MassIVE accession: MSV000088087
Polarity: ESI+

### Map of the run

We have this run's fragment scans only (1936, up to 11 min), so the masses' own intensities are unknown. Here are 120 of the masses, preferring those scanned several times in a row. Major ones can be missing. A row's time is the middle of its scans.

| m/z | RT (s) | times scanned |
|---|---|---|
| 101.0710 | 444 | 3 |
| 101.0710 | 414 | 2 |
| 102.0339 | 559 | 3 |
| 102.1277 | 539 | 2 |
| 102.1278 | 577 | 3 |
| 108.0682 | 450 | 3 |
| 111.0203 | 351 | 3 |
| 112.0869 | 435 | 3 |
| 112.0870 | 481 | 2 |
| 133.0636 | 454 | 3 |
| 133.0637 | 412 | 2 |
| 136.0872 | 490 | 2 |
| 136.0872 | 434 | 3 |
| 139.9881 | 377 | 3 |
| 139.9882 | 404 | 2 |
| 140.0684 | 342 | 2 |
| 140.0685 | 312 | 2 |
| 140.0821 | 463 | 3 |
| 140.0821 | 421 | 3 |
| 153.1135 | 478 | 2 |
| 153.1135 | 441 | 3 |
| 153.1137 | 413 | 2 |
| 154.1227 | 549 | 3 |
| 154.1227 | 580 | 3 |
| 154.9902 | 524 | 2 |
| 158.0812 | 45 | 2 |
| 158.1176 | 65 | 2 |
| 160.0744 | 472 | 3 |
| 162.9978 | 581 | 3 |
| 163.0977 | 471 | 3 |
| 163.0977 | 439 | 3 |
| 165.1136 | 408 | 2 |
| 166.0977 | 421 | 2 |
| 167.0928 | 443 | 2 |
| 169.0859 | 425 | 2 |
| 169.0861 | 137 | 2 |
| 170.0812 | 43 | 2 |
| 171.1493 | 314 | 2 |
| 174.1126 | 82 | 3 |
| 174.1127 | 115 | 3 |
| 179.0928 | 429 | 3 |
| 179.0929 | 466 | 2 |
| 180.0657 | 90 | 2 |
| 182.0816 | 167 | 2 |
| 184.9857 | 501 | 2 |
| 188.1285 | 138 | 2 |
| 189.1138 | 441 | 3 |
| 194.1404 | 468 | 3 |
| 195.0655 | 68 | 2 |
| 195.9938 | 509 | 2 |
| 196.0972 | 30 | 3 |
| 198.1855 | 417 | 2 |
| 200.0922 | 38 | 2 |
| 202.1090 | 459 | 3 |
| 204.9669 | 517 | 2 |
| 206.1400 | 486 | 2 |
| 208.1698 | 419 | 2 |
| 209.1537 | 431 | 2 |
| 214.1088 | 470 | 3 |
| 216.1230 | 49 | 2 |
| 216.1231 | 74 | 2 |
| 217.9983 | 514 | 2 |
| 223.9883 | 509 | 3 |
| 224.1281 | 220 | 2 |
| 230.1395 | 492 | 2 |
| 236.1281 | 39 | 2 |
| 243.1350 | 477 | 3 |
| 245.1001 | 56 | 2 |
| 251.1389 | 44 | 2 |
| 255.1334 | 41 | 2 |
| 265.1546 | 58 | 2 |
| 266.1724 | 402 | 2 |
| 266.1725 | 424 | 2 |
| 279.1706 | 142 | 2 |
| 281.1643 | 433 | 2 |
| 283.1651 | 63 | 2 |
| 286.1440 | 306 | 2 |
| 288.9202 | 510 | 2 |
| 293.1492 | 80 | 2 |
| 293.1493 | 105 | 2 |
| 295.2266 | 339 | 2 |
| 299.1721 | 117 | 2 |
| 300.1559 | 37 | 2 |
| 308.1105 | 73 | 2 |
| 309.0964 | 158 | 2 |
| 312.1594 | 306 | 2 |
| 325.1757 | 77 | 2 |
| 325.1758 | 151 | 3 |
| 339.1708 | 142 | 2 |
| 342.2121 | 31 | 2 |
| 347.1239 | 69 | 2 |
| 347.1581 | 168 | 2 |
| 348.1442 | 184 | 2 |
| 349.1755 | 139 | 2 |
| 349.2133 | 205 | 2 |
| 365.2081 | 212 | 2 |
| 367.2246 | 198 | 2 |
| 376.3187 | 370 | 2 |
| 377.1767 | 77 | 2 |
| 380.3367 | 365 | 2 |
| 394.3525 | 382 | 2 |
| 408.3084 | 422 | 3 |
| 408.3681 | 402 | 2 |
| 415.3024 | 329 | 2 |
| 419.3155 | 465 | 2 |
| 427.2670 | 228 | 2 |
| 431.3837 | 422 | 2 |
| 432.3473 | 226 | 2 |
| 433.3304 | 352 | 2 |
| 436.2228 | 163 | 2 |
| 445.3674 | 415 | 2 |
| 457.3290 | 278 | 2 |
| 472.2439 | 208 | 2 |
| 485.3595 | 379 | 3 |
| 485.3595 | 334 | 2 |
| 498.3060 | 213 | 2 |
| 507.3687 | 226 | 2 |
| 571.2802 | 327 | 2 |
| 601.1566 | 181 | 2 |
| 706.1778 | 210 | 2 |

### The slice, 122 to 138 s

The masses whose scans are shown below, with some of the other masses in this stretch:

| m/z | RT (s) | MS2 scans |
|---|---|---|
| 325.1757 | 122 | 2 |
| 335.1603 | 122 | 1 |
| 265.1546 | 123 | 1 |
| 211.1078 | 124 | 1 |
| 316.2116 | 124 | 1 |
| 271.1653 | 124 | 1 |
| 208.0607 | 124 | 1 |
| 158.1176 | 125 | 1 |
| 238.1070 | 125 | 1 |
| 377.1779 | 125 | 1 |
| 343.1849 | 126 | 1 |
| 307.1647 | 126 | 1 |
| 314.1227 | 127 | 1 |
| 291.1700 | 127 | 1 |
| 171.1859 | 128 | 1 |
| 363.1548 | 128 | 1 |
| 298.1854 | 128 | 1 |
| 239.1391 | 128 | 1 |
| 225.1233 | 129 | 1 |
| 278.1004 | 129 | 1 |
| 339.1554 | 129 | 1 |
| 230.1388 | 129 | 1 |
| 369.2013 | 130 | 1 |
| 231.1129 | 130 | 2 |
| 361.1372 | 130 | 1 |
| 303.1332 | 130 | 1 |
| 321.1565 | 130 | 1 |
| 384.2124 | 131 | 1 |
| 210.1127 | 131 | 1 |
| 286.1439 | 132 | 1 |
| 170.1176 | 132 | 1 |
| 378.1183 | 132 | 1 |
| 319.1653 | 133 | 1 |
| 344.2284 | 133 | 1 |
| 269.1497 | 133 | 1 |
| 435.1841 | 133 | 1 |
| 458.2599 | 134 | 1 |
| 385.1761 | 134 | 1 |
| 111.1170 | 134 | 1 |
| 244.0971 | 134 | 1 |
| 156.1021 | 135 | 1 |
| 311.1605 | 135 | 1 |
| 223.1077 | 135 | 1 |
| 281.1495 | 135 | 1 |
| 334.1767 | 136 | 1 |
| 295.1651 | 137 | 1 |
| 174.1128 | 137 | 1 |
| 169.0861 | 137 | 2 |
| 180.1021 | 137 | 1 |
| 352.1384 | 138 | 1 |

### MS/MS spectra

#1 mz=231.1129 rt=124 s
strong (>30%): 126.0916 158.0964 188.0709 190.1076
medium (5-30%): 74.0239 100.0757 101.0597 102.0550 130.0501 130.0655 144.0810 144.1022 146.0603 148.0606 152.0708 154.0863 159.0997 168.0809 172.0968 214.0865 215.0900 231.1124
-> Likely Tetrahydroharman-3-carboxylic acid, CC1NC(C(=O)O)Cc2c1[nH]c1ccccc21 (C13H14N2O2, [M+H]+).
Ranked candidates for C13H14N2O2 [M+H]+:
Tetrahydroharman-3-carboxylic acid, CC1NC(C(=O)O)Cc2c1[nH]c1ccccc21, p=0.76
none of these, p=0.24
Fragment ions:
74.0239 C2H4NO2+ (loss of C11H11N)
100.0757 C5H10NO+ (loss of C8H5NO)
101.0597 C5H9O2+ (loss of C8H6N2)
102.0550 C4H8NO2+ (loss of C9H7N)
126.0916 C7H12NO+ (loss of C6H3NO)
130.0655 C9H8N+ indolylmethyl (quinolinium)
144.0810 C10H10N+ (loss of C3H5NO2)
146.0603 C9H8NO+ (loss of C4H7NO)
152.0708 C8H10NO2+ (loss of C5H5N)
154.0863 C8H12NO2+ (loss of C5H3N)
158.0964 C11H12N+ (loss of C2H3NO2)
168.0809 C12H10N+ (loss of CH5NO2)
188.0709 C11H10NO2+ (loss of C2H5N)
214.0865 C13H12NO2+ (loss of NH3)
231.1124 precursor

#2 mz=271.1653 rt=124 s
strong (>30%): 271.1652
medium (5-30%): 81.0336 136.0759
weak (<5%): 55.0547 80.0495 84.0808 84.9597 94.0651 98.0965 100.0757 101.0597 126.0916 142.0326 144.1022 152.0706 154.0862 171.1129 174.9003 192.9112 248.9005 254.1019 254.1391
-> Ion formula probably C13H23N2O4+.
Fragment ions:
55.0547 C4H7+
80.0495 C5H6N+ (loss of C8H17NO4)
81.0336 C5H5O+ (loss of C8H18N2O3)
84.0808 C5H10N+ (loss of C8H13NO4)
94.0651 C6H8N+ (loss of C7H15NO4)
98.0965 C6H12N+ (loss of C7H11NO4)
100.0757 C5H10NO+ (loss of C8H13NO3)
101.0597 C5H9O2+ (loss of C8H14N2O2)
126.0916 C7H12NO+ (loss of C6H11NO3)
136.0759 C8H10NO+ (loss of C5H13NO3)
144.1022 C7H14NO2+ (loss of C6H9NO2)
152.0706 C8H10NO2+ (loss of C5H13NO2)
154.0862 C8H12NO2+ (loss of C5H11NO2)
171.1129 C8H15N2O2+ (loss of C5H8O2)
254.1391 C13H20NO4+ (loss of NH3)
271.1652 precursor

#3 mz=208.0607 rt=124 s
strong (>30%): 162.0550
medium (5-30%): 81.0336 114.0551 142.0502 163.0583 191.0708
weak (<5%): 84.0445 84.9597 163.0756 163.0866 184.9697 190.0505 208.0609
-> Ion C10H10NO4+, likely [M+H]+ of C10H9NO4; structure open.
Fragment ions:
81.0336 C5H5O+ (loss of C5H5NO3)
142.0502 C6H8NO3+ (loss of C4H2O)
162.0550 C9H8NO2+ (loss of CH2O2)
190.0505 C10H8NO3+ (loss of H2O)
208.0609 precursor

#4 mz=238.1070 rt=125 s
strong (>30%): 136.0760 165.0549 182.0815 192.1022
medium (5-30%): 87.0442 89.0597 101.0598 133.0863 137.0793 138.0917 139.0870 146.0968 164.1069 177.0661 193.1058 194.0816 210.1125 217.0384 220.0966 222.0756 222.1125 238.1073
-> The ion is C12H16NO4+.
Fragment ions:
87.0442 C4H7O2+ (loss of C8H9NO2)
89.0597 C4H9O2+ (loss of C8H7NO2)
101.0598 C5H9O2+ (loss of C7H7NO2)
133.0863 C6H13O3+ (loss of C6H3NO)
136.0760 C8H10NO+ (loss of C4H6O3)
138.0917 C8H12NO+ (loss of C4H4O3)
146.0968 C10H12N+ (loss of C2H4O4)
164.1069 C10H14NO+ (loss of C2H2O3)
165.0549 C9H9O3+ (loss of C3H7NO)
182.0815 C9H12NO3+ (loss of C3H4O)
192.1022 C11H14NO2+ (loss of CH2O2)
194.0816 C10H12NO3+ (loss of C2H4O)
210.1125 C11H16NO3+ (loss of CO)
220.0966 C12H14NO3+ (loss of H2O)
222.0756 C11H12NO4+ (loss of CH4)
238.1073 precursor

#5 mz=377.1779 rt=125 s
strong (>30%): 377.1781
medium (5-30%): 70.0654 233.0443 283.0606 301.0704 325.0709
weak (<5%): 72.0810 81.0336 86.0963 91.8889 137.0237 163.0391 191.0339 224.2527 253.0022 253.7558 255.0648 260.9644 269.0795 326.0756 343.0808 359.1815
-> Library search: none. No confident formula. Low-mass fragments fit 86.0963 C5H12N+, 81.0336 C5H5O+, 72.0810 C4H10N+, 70.0654 C4H8N+. Commonly read as 86.0963 (leucine or isoleucine immonium), 70.0654 (proline immonium), though other structures fit.

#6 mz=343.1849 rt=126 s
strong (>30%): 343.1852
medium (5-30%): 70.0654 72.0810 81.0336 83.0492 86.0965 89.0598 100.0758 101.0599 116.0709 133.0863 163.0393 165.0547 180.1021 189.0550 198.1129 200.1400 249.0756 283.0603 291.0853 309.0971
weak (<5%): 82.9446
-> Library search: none. No confident formula. Low-mass fragments fit 133.0863 C6H13O3+, 116.0709 C5H10NO2+, 101.0599 C5H9O2+, 100.0758 C5H10NO+, 89.0598 C4H9O2+, 86.0965 C5H12N+, 83.0492 C5H7O+, 81.0336 C5H5O+, 72.0810 C4H10N+, 70.0654 C4H8N+. Commonly read as 133.0863 (polyethylene glycol unit), 89.0598 (polyethylene glycol unit), 86.0965 (leucine or isoleucine immonium), though other structures fit.

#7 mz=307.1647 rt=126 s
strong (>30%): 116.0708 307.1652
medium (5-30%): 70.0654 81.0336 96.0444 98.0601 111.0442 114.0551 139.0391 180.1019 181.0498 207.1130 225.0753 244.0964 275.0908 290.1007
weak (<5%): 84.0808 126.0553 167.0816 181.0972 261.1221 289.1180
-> Ion formula probably C16H23N2O4+.
Fragment ions:
70.0654 C4H8N+
81.0336 C5H5O+
84.0808 C5H10N+
96.0444 C5H6NO+
98.0601 C5H8NO+
111.0442 C6H7O2+ (loss of C10H16N2O2)
114.0551 C5H8NO2+ (loss of C11H15NO2)
116.0708 C5H10NO2+ (loss of C11H13NO2)
126.0553 C6H8NO2+ (loss of C10H15NO2)
139.0391 C7H7O3+ (loss of C9H16N2O)
167.0816 C8H11N2O2+ (loss of C8H12O2)
180.1019 C10H14NO2+ (loss of C6H9NO2)
181.0498 C9H9O4+ (loss of C7H14N2)
181.0972 C9H13N2O2+ (loss of C7H10O2)
207.1130 C11H15N2O2+ (loss of C5H8O2)
244.0964 C14H14NO3+
307.1652 precursor

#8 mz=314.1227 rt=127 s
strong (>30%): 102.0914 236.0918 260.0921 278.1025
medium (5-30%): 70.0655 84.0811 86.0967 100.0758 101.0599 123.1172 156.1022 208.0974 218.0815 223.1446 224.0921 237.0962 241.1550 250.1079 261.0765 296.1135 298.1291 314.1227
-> Ion formula probably C14H20NO7+.
Fragment ions:
70.0655 C4H8N+
84.0811 C5H10N+
86.0967 C5H12N+
100.0758 C5H10NO+
101.0599 C5H9O2+
102.0914 C5H12NO+
123.1172 C9H15+ (loss of C5H5NO7)
156.1022 C8H14NO2+ (loss of C6H6O5)
208.0974 C11H14NO3+ (loss of C3H6O4)
218.0815 C12H12NO3+
224.0921 C11H14NO4+ (loss of C3H6O3)
236.0918 C12H14NO4+ (loss of C2H6O3)
250.1079 C13H16NO4+ (loss of CH2O2 + H2O)
260.0921 C14H14NO4+ (loss of 3 H2O)
261.0765 C14H13O5+ (loss of 2 H2O + NH3)
278.1025 C14H16NO5+ (loss of 2 H2O)
296.1135 C14H18NO6+ (loss of H2O)
314.1227 precursor

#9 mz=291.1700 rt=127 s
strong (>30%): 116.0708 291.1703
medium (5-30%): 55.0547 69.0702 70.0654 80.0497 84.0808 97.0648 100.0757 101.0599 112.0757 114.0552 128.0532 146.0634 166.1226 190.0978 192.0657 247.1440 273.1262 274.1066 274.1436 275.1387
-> Ion C16H23N2O3+, likely [M]+ of C16H23N2O3; structure open. Likely class: Carboxylic acids and derivatives.
Ranked candidates for C16H23N2O3 [M]+:
O=C(O)C1CCCN1C(=O)CCCCC[n+]1ccccc1 (in silico), p=0.22
none of these, p=0.78
Fragment ions:
55.0547 C4H7+
69.0702 C5H9+
70.0654 C4H8N+
80.0497 C5H6N+
84.0808 C5H10N+
97.0648 C6H9O+ (loss of C10H14N2O2)
100.0757 C5H10NO+ (loss of C11H13NO2)
101.0599 C5H9O2+ (loss of C11H14N2O)
112.0757 C6H10NO+ (loss of C10H13NO2)
114.0552 C5H8NO2+ (loss of C11H15NO)
116.0708 C5H10NO2+ (loss of C11H13NO)
166.1226 C10H16NO+ (loss of C6H7NO2)
192.0657 C10H10NO3+ (loss of C6H13N)
247.1440 C14H19N2O2+ (loss of C2H4O)
274.1436 C16H20NO3+ (loss of NH3)
275.1387 C15H19N2O3+ (loss of CH4)
291.1703 precursor

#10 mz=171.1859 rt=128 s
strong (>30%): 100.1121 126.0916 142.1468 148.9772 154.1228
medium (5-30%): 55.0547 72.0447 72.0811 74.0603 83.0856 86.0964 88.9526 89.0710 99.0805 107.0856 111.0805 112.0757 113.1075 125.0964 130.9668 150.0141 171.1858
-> Ion C10H23N2+, likely [M+H]+ of C10H22N2; structure open. Much of the strong signal is not assigned to this ion.

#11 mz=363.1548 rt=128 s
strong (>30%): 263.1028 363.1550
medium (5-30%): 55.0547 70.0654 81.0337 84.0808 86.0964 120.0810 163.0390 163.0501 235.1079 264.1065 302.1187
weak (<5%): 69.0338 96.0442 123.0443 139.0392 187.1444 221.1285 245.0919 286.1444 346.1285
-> Ion formula probably C18H23N2O6+.
Ranked candidates for C18H22N2O6 [M+H]+:
CC(C)(C)OC(=O)NC(Cc1ccccc1)C(=O)ON1C(=O)CCC1=O, p=0.38
none of these, p=0.62
Fragment ions:
55.0547 C4H7+
69.0338 C4H5O+
70.0654 C4H8N+
81.0337 C5H5O+
84.0808 C5H10N+
86.0964 C5H12N+
96.0442 C5H6NO+
120.0810 C8H10N+
123.0443 C7H7O2+
139.0392 C7H7O3+
163.0390 C9H7O3+
163.0501 C8H7N2O2+
221.1285 C12H17N2O2+ (loss of C6H6O4)
235.1079 C12H15N2O3+ (loss of C6H8O3)
245.0919 C13H13N2O3+ (loss of C5H10O3)
263.1028 C13H15N2O4+ (loss of C5H8O2)
286.1444 C17H20NO3+ (loss of CH3NO3)
346.1285 C18H20NO6+ (loss of NH3)
363.1550 precursor

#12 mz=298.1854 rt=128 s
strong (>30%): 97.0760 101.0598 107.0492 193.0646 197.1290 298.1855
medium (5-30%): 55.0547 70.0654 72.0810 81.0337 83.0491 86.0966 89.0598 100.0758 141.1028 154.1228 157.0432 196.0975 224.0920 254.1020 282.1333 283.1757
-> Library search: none. No confident formula. Low-mass fragments fit 154.1228 C9H16NO+, 141.1028 C7H13N2O+, 107.0492 C7H7O+, 101.0598 C5H9O2+, 100.0758 C5H10NO+, 97.0760 C5H9N2+, 89.0598 C4H9O2+, 86.0966 C5H12N+, 83.0491 C5H7O+, 81.0337 C5H5O+, 72.0810 C4H10N+, 70.0654 C4H8N+, 55.0547 C4H7+. Commonly read as 89.0598 (polyethylene glycol unit), 70.0654 (proline immonium), though other structures fit.

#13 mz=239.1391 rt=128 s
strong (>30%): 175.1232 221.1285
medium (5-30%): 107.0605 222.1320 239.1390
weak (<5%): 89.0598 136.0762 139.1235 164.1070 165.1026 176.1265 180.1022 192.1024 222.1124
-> The ion is C12H19N2O3+. Likely class: Carboxylic acids and derivatives.
Fragment ions:
107.0605 C6H7N2+ (loss of C6H12O3)
175.1232 C11H15N2+ (loss of CH2O2 + H2O)
221.1285 C12H17N2O2+ (loss of H2O)
239.1390 precursor

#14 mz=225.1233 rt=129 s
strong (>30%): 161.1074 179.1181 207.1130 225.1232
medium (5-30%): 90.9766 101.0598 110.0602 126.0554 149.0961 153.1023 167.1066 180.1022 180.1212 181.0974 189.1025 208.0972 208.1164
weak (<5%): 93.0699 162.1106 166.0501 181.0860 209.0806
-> The ion is C11H17N2O3+.
Fragment ions:
93.0699 C7H9+ (loss of C4H8N2O3)
101.0598 C5H9O2+ (loss of C6H8N2O)
110.0602 C6H8NO+ (loss of C5H9NO2)
126.0554 C6H8NO2+ (loss of C5H9NO)
149.0961 C10H13O+ (loss of CH4N2O2)
153.1023 C8H13N2O+ (loss of C3H4O2)
161.1074 C10H13N2+ (loss of CH2O2 + H2O)
166.0501 C8H8NO3+ (loss of C3H9N)
167.1066 C10H15O2+ (loss of CH2N2O)
179.1181 C10H15N2O+ (loss of CH2O2)
180.1022 C10H14NO2+ (loss of CH3NO)
181.0860 C10H13O3+ (loss of CH4N2)
181.0974 C9H13N2O2+ (loss of C2H4O)
189.1025 C11H13N2O+ (loss of 2 H2O)
207.1130 C11H15N2O2+ (loss of H2O)
208.0972 C11H14NO3+ (loss of NH3)
225.1232 precursor

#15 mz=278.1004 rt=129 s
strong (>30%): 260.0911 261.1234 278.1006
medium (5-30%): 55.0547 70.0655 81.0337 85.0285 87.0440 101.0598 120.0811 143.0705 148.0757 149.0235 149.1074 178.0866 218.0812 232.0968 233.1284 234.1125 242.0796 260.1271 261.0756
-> Ion formula probably C12H17NNaO5+. Another ion of the same compound would help confirm this.
Fragment ions:
55.0547 C4H7+
70.0655 C4H8N+
81.0337 C5H5O+ (loss of C7H12NNaO4)
85.0285 C4H5O2+ (loss of C8H12NNaO3)
87.0440 C4H7O2+ (loss of C8H10NNaO3)
101.0598 C5H9O2+ (loss of C7H8NNaO3)
120.0811 C8H10N+ (loss of C4H7NaO5)
143.0705 C7H11O3+ (loss of C5H6NNaO2)
148.0757 C9H10NO+ (loss of C3H7NaO4)
149.0235 C8H5O3+
178.0866 C10H12NO2+ (loss of C2H5NaO3)
218.0812 C12H12NO3+
278.1006 precursor

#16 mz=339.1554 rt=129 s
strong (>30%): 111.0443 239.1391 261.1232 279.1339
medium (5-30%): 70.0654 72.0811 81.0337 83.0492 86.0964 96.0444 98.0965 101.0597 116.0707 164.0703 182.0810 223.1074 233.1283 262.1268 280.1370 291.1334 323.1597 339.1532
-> Ion formula probably C16H23N2O6+.
Ranked candidates for C16H22N2O6 [M+H]+:
O=C(O)C1CCCN1C(=O)CC=CCC(=O)N1CCCC1C(=O)O, p=0.07
Pyriferine b, C=C1CCC(OC)C(=O)C1=C(O)C1(C)NC(=O)CCC(N)C(=O)O1, p=0.06
Terezine F, COC1=NC(OC)(C(C)C)C(=O)NC1(O)C(O)c1ccc(O)cc1, p=0.03
none of these, p=0.84
Fragment ions:
70.0654 C4H8N+
72.0811 C4H10N+
81.0337 C5H5O+
83.0492 C5H7O+
86.0964 C5H12N+
96.0444 C5H6NO+
98.0965 C6H12N+
101.0597 C5H9O2+
111.0443 C6H7O2+
116.0707 C5H10NO2+
164.0703 C9H10NO2+ (loss of C7H13NO4)
182.0810 C9H12NO3+ (loss of C7H11NO3)
223.1074 C11H15N2O3+ (loss of C5H8O3)
233.1283 C13H17N2O2+ (loss of C3H6O4)
239.1391 C12H19N2O3+ (loss of C4H4O3)
261.1232 C14H17N2O3+ (loss of C2H6O3)
279.1339 C14H19N2O4+ (loss of C2H4O2)
291.1334 C15H19N2O4+ (loss of CH4O2)
339.1532 precursor

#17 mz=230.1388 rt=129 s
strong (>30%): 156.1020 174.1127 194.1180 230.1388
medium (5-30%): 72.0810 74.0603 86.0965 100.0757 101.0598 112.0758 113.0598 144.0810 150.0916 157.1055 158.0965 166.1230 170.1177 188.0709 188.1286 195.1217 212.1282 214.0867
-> Ion C11H20NO4+, likely [M+H]+ of C11H19NO4; structure open.
Fragment ions:
72.0810 C4H10N+ (loss of C7H10O4)
74.0603 C3H8NO+ (loss of C8H12O3)
86.0965 C5H12N+ (loss of C6H8O4)
100.0757 C5H10NO+ (loss of C6H10O3)
101.0598 C5H9O2+ (loss of C6H11NO2)
112.0758 C6H10NO+ (loss of C5H10O3)
113.0598 C6H9O2+ (loss of C5H11NO2)
144.0810 C10H10N+
150.0916 C9H12NO+
156.1020 C8H14NO2+ (loss of C3H6O2)
158.0965 C11H12N+
166.1230 C10H16NO+ (loss of CH2O2 + H2O)
170.1177 C9H16NO2+ (loss of C2H4O2)
174.1127 C8H16NO3+ (loss of C3H4O)
188.1286 C9H18NO3+ (loss of C2H2O)
194.1180 C11H16NO2+ (loss of 2 H2O)
212.1282 C11H18NO3+ (loss of H2O)
230.1388 precursor

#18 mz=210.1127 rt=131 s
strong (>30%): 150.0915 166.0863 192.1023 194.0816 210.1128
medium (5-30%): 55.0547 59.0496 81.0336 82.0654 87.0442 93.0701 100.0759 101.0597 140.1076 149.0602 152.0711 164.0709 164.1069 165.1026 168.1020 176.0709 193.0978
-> The ion is C11H16NO3+.
Fragment ions:
55.0547 C4H7+ (loss of C7H9NO3)
59.0496 C3H7O+ (loss of C8H9NO2)
81.0336 C5H5O+ (loss of C6H11NO2)
82.0654 C5H8N+ (loss of C6H8O3)
87.0442 C4H7O2+ (loss of C7H9NO)
93.0701 C7H9+ (loss of C4H7NO3)
100.0759 C5H10NO+ (loss of C6H6O2)
101.0597 C5H9O2+ (loss of C6H7NO)
140.1076 C8H14NO+ (loss of C3H2O2)
149.0602 C9H9O2+ (loss of C2H7NO)
150.0915 C9H12NO+ (loss of C2H4O2)
152.0711 C8H10NO2+ (loss of C3H6O)
164.0709 C9H10NO2+ (loss of C2H6O)
164.1069 C10H14NO+ (loss of CH2O2)
166.0863 C9H12NO2+ (loss of C2H4O)
168.1020 C9H14NO2+ (loss of C2H2O)
176.0709 C10H10NO2+
192.1023 C11H14NO2+ (loss of H2O)
194.0816 C10H12NO3+ (loss of CH4)
210.1128 precursor

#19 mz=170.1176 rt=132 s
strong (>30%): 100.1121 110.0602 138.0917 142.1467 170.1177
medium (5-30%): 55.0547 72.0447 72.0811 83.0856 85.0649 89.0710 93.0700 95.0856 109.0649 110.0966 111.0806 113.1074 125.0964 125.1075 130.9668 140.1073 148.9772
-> Ion C9H16NO2+, likely [M+H]+ of C9H15NO2; structure open.
Fragment ions:
55.0547 C4H7+ (loss of C5H9NO2)
72.0447 C3H6NO+ (loss of C6H10O)
72.0811 C4H10N+ (loss of C5H6O2)
83.0856 C6H11+ (loss of C3H5NO2)
85.0649 C5H9O+ (loss of C4H7NO)
93.0700 C7H9+ (loss of C2H7NO2)
95.0856 C7H11+ (loss of C2H5NO2)
100.1121 C6H14N+ (loss of C3H2O2)
109.0649 C7H9O+ (loss of C2H7NO)
110.0602 C6H8NO+ (loss of C3H8O)
110.0966 C7H12N+ (loss of C2H4O2)
111.0806 C7H11O+ (loss of C2H5NO)
125.0964 C8H13O+ (loss of CH3NO)
138.0917 C8H12NO+ (loss of CH4O)
140.1073 C8H14NO+ (loss of CH2O)
170.1177 precursor

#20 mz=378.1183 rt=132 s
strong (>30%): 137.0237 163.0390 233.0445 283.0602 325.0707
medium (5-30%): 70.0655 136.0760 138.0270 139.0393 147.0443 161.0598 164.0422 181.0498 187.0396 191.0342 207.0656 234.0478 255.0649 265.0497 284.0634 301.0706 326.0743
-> Ion C18H20NO8+, likely [M+NH4]+ of C18H16O8; structure open.
Ranked candidates for C18H16O8 [M+NH4]+:
O=C(O)C1C(c2ccc(O)c(O)c2)C(C(=O)O)C1c1ccc(O)c(O)c1, p=0.06
O=C(O)CC(C(=Cc1ccc(O)c(O)c1)C(=O)O)c1ccc(O)c(O)c1 (in silico), p=0.05
none of these, p=0.89
Fragment ions:
137.0237 C7H5O3+
139.0393 C7H7O3+
147.0443 C9H7O2+
161.0598 C10H9O2+
163.0390 C9H7O3+
181.0498 C9H9O4+ (loss of C9H11NO4)
187.0396 C11H7O3+ (loss of C7H13NO5)
191.0342 C10H7O4+ (loss of C8H13NO4)
207.0656 C11H11O4+ (loss of C7H9NO4)
233.0445 C12H9O5+ (loss of C6H11NO3)
255.0649 C15H11O4+ (loss of C3H9NO4)
265.0497 C16H9O4+
283.0602 C16H11O5+
301.0706 C16H13O6+ (loss of C2H7NO2)
325.0707 C18H13O6+ (loss of 2 H2O + NH3)

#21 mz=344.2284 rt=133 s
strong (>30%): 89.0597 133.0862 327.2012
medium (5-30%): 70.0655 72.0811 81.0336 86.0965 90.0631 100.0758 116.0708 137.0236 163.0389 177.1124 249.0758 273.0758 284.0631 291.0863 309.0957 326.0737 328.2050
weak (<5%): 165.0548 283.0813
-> [M+NH4]+ of C14H30O8: heptaethylene glycol, OCCOCCOCCOCCOCCOCCOCCO. Likely class: Organooxygen compounds.
Ranked candidates for C14H30O8 [M+NH4]+:
heptaethylene glycol, OCCOCCOCCOCCOCCOCCOCCO, p=0.91
none of these, p=0.09
Fragment ions:
81.0336 C5H5O+
89.0597 C4H9O2+ from *CCOCCO
133.0862 C6H13O3+ from *CCOCCOCCO
137.0236 C7H5O3+
165.0548 C9H9O3+
177.1124 C8H17O4+ from *CCOCCOCCOCCO
327.2012 C14H31O8+ (loss of NH3)

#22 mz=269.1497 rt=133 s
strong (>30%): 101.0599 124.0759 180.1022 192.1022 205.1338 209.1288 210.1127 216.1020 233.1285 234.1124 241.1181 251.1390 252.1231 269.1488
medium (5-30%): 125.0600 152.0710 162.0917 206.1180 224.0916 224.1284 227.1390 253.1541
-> Ion C13H21N2O4+, likely [M+H]+ of C13H20N2O4; structure open.
Ranked candidates for C13H20N2O4 [M+H]+:
Dihydroxymelphalan, NC(Cc1ccc(N(CCO)CCO)cc1)C(=O)O, p=0.21
none of these, p=0.79
Fragment ions:
101.0599 C5H9O2+ (loss of C8H12N2O2)
124.0759 C7H10NO+ (loss of C6H11NO3)
125.0600 C7H9O2+ (loss of C6H12N2O2)
152.0710 C8H10NO2+ (loss of C5H11NO2)
162.0917 C10H12NO+ (loss of C3H9NO3)
180.1022 C10H14NO2+ (loss of C3H7NO2)
192.1022 C11H14NO2+ (loss of C2H7NO2)
205.1338 C12H17N2O+ (loss of CH2O2 + H2O)
206.1180 C12H16NO2+ (loss of CH5NO2)
209.1288 C11H17N2O2+ (loss of C2H4O2)
210.1127 C11H16NO3+ (loss of C2H5NO)
216.1020 C13H14NO2+ (loss of 2 H2O + NH3)
224.0916 C11H14NO4+ (loss of C2H7N)
224.1284 C12H18NO3+ (loss of CH3NO)
227.1390 C11H19N2O3+ (loss of C2H2O)
233.1285 C13H17N2O2+ (loss of 2 H2O)
234.1124 C13H16NO3+ (loss of H2O + NH3)
241.1181 C11H17N2O4+ (loss of C2H4)
251.1390 C13H19N2O3+ (loss of H2O)
252.1231 C13H18NO4+ (loss of NH3)
269.1488 precursor

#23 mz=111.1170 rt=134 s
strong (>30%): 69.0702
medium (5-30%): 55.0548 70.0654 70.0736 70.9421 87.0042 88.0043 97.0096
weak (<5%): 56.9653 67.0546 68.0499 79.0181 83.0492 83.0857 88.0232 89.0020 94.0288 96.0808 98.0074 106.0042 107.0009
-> The ion is C8H15+.
Fragment ions:
55.0548 C4H7+ (loss of C4H8)
69.0702 C5H9+ (loss of C3H6)
83.0857 C6H11+ (loss of C2H4)

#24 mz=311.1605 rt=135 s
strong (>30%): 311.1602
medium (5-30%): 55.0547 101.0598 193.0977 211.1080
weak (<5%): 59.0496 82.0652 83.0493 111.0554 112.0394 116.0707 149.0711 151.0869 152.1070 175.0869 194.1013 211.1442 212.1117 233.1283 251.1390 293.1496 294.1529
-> Ion formula probably C15H23N2O5+.
Ranked candidates for C15H22N2O5 [M+H]+:
5-[[3-(4-carboxybutoxy)-2-pyridinyl]amino]pentanoic acid, O=C(O)CCCCNc1ncccc1OCCCCC(=O)O, p=0.31
O=C(O)CCCCN(CCCCC(=O)O)c1ncccc1O (in silico), p=0.03
none of these, p=0.66
Fragment ions:
55.0547 C4H7+
59.0496 C3H7O+
83.0493 C5H7O+
101.0598 C5H9O2+
111.0554 C5H7N2O+
112.0394 C5H6NO2+ (loss of C10H17NO3)
149.0711 C8H9N2O+ (loss of C7H14O4)
151.0869 C8H11N2O+ (loss of C7H12O4)
152.1070 C9H14NO+ (loss of C6H9NO4)
175.0869 C10H11N2O+ (loss of C5H12O4)
193.0977 C10H13N2O2+ (loss of C5H10O3)
211.1080 C10H15N2O3+ (loss of C5H8O2)
233.1283 C13H17N2O2+ (loss of C2H6O3)
251.1390 C13H19N2O3+ (loss of C2H4O2)
293.1496 C15H21N2O4+ (loss of H2O)
311.1602 precursor

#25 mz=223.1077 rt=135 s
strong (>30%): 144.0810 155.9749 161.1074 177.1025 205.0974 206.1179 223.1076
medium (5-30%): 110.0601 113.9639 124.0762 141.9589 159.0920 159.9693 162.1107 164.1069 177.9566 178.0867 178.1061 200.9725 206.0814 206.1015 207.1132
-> The ion is C11H15N2O3+.
Fragment ions:
110.0601 C6H8NO+ (loss of C5H7NO2)
124.0762 C7H10NO+ (loss of C4H5NO2)
144.0810 C10H10N+ (loss of CH5NO3)
159.0920 C10H11N2+ (loss of CH2O2 + H2O)
161.1074 C10H13N2+ (loss of CH2O3)
164.1069 C10H14NO+ (loss of CHNO2)
177.1025 C10H13N2O+ (loss of CH2O2)
178.0867 C10H12NO2+ (loss of CH3NO)
205.0974 C11H13N2O2+ (loss of H2O)
206.0814 C11H12NO3+ (loss of NH3)
223.1076 precursor

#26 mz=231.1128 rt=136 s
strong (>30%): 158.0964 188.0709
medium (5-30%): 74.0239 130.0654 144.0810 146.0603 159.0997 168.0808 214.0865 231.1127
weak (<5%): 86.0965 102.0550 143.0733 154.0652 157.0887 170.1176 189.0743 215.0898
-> [M+H]+, C13H14N2O2, CC1NC(C(=O)O)Cc2c1[nH]c1ccccc21, Tetrahydroharman-3-carboxylic acid [level 2] Regioisomers cannot be ruled out by MS2.
Fragment ions:
74.0239 C2H4NO2+ (loss of C11H11N)
102.0550 C4H8NO2+ (loss of C9H7N)
130.0654 C9H8N+ indolylmethyl (quinolinium)
144.0810 C10H10N+ (loss of C3H5NO2)
146.0603 C9H8NO+ (loss of C4H7NO)
154.0652 C11H8N+ (loss of C2H7NO2)
158.0964 C11H12N+ (loss of C2H3NO2)
168.0808 C12H10N+ (loss of CH5NO2)
188.0709 C11H10NO2+ (loss of C2H5N)
214.0865 C13H12NO2+ (loss of NH3)
231.1127 precursor

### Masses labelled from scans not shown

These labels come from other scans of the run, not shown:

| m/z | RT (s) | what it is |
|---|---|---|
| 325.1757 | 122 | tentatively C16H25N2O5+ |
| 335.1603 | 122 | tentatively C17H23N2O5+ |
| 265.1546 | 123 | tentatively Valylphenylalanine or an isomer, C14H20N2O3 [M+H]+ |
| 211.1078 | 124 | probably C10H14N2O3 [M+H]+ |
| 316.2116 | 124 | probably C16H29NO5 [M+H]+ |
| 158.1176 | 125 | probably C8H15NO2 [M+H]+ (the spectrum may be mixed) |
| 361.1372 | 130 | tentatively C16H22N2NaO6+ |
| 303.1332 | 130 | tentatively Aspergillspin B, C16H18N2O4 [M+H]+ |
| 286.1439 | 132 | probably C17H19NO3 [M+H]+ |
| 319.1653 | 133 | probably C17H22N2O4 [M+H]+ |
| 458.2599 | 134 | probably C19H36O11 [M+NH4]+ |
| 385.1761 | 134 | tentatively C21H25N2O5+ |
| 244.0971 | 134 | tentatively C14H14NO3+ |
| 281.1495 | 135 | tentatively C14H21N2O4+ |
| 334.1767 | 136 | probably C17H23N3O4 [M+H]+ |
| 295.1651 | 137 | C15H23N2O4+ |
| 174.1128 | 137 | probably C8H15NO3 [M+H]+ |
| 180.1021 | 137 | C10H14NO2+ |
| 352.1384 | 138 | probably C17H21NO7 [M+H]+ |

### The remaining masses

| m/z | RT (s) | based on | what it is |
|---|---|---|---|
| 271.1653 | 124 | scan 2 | tentatively C13H23N2O4+ |
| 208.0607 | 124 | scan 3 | probably C10H9NO4 [M+H]+ |
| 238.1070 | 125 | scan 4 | C12H16NO4+ |
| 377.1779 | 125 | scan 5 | unassigned |
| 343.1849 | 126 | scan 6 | unassigned |
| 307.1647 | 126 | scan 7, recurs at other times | tentatively C16H23N2O4+ (perhaps background, or a peak's tail) |
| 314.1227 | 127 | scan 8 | tentatively C14H20NO7+ |
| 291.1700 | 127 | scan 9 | probably C16H23N2O3 [M]+ |
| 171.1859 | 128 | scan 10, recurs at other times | probably C10H22N2 [M+H]+ (the spectrum may be mixed) (perhaps background, or a peak's tail) |
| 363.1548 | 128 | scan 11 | tentatively C18H23N2O6+ |
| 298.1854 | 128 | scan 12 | unassigned |
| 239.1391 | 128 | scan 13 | C12H19N2O3+ |
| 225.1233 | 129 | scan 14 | C11H17N2O3+ |
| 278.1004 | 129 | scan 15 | tentatively C12H17NNaO5+ |
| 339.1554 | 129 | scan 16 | tentatively C16H23N2O6+ |
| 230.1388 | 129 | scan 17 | probably C11H19NO4 [M+H]+ |
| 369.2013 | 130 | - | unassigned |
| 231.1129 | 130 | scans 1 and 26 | likely Tetrahydroharman-3-carboxylic acid, C13H14N2O2 [M+H]+ |
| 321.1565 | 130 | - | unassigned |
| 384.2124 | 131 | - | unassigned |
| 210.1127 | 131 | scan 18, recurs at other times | C11H16NO3+ (perhaps background, or a peak's tail) |
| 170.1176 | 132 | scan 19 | probably C9H15NO2 [M+H]+ |
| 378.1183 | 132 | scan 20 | probably C18H16O8 [M+NH4]+ |
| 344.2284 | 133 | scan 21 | heptaethylene glycol, C14H30O8 [M+NH4]+, usually a lab contaminant |
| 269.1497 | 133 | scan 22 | probably C13H20N2O4 [M+H]+ |
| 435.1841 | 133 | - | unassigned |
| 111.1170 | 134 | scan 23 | C8H15+ |
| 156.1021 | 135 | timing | probably [M+H-H2O]+ of the molecule that gives 174.1128 (C8H15NO3) |
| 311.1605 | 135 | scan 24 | tentatively C15H23N2O5+ |
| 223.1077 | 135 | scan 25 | C11H15N2O3+ |
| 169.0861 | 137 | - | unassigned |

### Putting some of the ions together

- At 137 s, 2 masses probably come from one molecule, C8H15NO3: 174.1128 [M+H]+ and 156.1021 [M+H-H2O]+.